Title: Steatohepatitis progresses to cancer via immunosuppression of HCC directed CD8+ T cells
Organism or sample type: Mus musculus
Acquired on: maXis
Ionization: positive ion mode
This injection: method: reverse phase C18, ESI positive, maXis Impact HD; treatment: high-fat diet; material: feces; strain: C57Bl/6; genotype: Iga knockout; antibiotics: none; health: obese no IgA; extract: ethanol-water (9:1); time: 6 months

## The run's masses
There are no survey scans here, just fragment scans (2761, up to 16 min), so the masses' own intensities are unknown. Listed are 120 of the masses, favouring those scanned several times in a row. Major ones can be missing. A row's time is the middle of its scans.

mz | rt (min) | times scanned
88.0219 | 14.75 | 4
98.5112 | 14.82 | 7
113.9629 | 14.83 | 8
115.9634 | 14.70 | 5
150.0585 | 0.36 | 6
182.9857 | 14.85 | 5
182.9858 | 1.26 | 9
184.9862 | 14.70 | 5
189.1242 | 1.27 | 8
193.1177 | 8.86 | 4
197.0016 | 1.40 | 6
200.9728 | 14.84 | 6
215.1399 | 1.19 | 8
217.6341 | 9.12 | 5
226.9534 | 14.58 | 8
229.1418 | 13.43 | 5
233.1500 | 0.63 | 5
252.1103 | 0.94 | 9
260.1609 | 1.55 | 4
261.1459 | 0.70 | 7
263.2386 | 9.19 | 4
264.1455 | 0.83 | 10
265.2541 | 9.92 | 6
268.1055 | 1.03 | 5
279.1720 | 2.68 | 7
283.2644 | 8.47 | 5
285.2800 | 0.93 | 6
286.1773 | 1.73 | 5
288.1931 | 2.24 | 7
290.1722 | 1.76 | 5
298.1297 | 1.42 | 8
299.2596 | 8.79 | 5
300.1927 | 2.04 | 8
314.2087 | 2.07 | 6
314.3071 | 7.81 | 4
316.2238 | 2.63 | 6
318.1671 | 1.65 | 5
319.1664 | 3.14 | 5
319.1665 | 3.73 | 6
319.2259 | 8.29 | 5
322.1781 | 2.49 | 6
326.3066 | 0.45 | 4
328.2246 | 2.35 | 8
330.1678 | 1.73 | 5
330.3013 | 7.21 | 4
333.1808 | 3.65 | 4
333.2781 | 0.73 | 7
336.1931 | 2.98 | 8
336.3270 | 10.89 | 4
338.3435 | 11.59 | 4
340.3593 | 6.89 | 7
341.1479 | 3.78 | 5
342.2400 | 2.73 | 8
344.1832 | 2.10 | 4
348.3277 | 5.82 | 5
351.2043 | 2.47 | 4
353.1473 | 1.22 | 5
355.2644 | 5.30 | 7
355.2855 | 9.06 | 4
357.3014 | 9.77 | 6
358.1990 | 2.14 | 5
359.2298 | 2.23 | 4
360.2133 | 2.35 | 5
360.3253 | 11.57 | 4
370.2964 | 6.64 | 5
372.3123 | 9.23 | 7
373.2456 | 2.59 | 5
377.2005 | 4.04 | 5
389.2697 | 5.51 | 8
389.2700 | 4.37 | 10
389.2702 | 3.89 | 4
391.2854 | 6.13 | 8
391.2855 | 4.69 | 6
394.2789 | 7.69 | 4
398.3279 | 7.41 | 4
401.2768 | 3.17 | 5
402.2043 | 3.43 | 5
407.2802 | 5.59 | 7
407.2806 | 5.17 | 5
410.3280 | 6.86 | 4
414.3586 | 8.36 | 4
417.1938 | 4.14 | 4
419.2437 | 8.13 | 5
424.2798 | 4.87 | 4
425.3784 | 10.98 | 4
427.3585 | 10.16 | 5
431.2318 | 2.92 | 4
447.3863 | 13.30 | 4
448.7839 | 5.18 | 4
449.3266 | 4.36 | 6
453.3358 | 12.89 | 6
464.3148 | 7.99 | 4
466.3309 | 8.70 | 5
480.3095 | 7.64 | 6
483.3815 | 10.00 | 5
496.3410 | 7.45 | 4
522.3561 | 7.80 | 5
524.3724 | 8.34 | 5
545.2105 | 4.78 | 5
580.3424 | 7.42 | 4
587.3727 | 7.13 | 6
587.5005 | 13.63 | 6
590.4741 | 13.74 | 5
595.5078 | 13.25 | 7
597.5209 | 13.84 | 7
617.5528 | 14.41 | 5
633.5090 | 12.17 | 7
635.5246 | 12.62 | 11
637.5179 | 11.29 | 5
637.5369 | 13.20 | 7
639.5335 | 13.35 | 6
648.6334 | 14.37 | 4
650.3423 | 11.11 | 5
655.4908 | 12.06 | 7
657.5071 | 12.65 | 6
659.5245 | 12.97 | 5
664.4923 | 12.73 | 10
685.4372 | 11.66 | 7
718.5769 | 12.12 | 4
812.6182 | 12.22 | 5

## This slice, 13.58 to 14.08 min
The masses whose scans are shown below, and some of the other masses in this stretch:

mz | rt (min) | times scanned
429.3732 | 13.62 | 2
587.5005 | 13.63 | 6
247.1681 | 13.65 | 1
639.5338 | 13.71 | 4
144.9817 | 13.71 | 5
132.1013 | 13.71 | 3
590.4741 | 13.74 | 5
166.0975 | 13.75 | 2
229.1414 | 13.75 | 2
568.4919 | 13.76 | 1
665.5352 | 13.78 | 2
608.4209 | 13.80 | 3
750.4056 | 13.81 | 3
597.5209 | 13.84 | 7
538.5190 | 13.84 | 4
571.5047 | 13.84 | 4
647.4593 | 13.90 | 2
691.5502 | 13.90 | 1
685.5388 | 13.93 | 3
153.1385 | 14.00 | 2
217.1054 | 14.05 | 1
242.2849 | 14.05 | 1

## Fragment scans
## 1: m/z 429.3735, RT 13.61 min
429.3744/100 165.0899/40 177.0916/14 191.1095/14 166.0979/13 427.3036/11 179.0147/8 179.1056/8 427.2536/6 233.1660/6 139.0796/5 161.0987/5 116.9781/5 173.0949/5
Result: Ion formula C29H49O2+; adduct and structure open.

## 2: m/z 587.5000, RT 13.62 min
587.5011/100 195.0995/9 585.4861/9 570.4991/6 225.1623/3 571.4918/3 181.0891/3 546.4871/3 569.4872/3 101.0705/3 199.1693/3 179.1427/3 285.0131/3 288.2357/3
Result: Mass differences fit H2O to 569.4872. Fragments with one fitting formula: 101.0705 C4H9N2O+.

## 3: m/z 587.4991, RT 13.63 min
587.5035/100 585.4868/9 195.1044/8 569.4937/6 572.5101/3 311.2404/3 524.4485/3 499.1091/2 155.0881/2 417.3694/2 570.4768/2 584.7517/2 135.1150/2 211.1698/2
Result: Not annotated.

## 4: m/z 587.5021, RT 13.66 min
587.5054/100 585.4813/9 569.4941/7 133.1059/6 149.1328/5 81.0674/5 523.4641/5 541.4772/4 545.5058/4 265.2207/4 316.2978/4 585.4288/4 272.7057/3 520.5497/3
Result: Ion formula probably C38H67O4+. This scan alone may not settle the call.

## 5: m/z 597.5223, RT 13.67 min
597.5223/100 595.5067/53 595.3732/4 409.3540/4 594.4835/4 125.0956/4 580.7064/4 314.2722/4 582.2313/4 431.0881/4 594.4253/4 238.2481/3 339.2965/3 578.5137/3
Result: Tentative formulas, best first: C35H69N2O5+ 0.11.

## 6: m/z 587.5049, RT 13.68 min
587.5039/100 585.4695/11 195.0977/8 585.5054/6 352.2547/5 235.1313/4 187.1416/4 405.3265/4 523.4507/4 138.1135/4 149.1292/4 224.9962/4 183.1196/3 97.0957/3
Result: Ion formula probably C38H67O4+.

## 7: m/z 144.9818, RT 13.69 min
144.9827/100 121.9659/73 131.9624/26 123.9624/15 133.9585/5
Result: Likely inorganic or metal-containing ion.

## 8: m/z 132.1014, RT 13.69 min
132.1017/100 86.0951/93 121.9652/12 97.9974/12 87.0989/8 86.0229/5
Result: Ion formula probably C6H14NO2+. This scan alone may not settle the call.

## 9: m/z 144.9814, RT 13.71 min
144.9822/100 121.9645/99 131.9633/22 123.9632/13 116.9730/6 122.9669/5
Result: Likely inorganic or metal-containing ion.

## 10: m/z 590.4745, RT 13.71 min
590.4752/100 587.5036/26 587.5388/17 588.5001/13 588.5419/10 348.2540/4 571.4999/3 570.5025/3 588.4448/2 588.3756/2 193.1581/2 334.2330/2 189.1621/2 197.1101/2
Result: Ion formula probably C34H65NNaO5+. This ion alone may not settle the call.

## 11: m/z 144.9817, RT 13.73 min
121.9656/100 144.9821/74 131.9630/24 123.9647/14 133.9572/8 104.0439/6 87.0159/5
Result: Likely inorganic or metal-containing ion.

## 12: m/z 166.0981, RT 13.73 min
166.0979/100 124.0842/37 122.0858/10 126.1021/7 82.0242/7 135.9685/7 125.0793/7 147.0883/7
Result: Ion formula probably C8H12N3O+. This scan alone may not settle the call.

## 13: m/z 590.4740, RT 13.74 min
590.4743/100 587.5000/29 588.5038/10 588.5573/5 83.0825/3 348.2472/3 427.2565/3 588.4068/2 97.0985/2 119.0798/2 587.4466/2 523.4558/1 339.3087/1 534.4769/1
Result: Ion formula probably C34H65NNaO5+. This scan alone may not settle the call.

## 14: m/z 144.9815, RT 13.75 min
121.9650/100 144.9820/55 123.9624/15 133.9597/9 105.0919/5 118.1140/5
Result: Likely inorganic or metal-containing ion.

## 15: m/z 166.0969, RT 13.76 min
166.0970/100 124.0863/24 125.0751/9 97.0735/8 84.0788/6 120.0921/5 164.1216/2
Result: Ion formula probably C8H12N3O+. This scan alone may not settle the call.

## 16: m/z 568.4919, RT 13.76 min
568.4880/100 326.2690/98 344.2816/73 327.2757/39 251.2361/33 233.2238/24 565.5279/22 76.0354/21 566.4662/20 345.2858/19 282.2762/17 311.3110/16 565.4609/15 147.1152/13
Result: Tentative formulas, best first: C34H66NO5+ 0.12.

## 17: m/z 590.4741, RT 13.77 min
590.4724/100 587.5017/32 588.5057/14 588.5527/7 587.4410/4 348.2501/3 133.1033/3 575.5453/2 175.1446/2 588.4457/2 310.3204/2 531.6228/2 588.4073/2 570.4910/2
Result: Ion formula probably C34H65NNaO5+. This scan alone may not settle the call.

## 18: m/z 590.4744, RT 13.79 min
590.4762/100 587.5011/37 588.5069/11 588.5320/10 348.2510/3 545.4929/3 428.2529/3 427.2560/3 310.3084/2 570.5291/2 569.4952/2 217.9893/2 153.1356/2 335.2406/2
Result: Ion formula probably C34H65NNaO5+. This scan alone may not settle the call.

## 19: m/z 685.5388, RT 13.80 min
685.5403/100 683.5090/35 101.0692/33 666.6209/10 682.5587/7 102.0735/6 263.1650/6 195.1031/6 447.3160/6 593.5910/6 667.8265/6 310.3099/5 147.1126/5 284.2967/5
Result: Fragments with one fitting formula: 147.1126 C6H15N2O2+.

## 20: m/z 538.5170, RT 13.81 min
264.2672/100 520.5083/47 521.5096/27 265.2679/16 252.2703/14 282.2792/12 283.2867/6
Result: A weak lead: Cer 34:1;O2, C34H67NO3, [M+H]+.
Peak assignments: m/z 252.2703 C17H34N+; m/z 264.2672 C18H34N+; m/z 282.2792 C18H36NO+; m/z 520.5083 C34H66NO2+ (H2O lost)

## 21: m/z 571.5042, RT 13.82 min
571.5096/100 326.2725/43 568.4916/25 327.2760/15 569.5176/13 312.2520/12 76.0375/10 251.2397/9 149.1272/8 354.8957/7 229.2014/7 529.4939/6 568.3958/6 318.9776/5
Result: Mass differences fit C2H2O to 529.4939.

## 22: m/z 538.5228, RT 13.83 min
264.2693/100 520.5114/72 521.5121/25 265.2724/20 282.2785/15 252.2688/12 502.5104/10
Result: The fragments point to ceramide: Cer 18:1;O2/16:0, C34H67NO3, [M+H]+.
Peak assignments: m/z 252.2688 C17H34N+; m/z 264.2693 C18H34N+; m/z 282.2785 C18H36NO+; m/z 520.5114 C34H66NO2+ (H2O lost)

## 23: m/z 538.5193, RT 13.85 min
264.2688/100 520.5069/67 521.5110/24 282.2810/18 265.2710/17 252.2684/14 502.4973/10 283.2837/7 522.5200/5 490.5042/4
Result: Level 3: Cer 18:1;O2/16:0 | C34H67NO3 | [M+H]+.
Peak assignments: m/z 252.2684 C17H34N+; m/z 264.2688 C18H34N+; m/z 282.2810 C18H36NO+; m/z 502.4973 C34H64NO+ (2 H2O lost); m/z 520.5069 C34H66NO2+ (H2O lost)

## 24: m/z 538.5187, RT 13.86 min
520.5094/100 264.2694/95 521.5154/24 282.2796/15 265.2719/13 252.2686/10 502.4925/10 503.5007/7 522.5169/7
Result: Level 3: Cer 18:1;O2/16:0 | C34H67NO3 | [M+H]+.
Peak assignments: m/z 252.2686 C17H34N+; m/z 264.2694 C18H34N+; m/z 282.2796 C18H36NO+; m/z 520.5094 C34H66NO2+ (H2O lost)

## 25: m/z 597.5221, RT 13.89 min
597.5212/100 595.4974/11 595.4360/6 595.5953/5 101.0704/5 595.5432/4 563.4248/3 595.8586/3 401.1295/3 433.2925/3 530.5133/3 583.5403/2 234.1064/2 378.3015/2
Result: Fragments with one fitting formula: 101.0704 C4H9N2O+.

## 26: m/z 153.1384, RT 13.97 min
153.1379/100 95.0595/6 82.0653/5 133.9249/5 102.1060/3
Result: Ion formula C9H17N2+; adduct and structure open.
Peak assignments: m/z 82.0653 C5H8N+ (C4H9N lost); m/z 95.0595 C5H7N2+ (C4H10 lost); m/z 153.1379 C9H17N2+ precursor

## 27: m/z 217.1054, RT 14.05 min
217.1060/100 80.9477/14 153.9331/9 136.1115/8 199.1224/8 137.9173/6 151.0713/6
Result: Likely inorganic or metal-containing ion. This scan alone may not settle the call.

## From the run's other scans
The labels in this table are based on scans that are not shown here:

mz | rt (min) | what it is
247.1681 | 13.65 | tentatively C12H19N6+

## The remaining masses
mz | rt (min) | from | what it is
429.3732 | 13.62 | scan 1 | probably C29H49O2+
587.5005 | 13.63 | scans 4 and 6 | tentatively C38H67O4+
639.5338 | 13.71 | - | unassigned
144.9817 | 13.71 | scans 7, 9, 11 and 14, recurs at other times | probably an inorganic or metal-containing ion (perhaps background, or a peak's tail)
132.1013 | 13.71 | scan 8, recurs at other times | tentatively C6H14NO2+ (perhaps background, or a peak's tail)
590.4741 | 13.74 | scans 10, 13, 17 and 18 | tentatively C34H65NNaO5+
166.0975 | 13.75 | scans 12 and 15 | tentatively C8H12N3O+
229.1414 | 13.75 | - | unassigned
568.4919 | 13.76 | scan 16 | unassigned
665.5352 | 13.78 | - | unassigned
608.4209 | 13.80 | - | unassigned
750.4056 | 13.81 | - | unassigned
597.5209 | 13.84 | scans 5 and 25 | unassigned
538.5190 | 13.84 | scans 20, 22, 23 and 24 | Cer 18:1;O2/16:0, C34H67NO3 [M+H]+
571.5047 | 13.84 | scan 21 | unassigned
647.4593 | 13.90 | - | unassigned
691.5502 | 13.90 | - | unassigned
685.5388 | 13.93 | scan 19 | unassigned
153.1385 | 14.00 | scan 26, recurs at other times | C9H17N2+ (perhaps background, or a peak's tail)
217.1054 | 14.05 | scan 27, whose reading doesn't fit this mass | unassigned
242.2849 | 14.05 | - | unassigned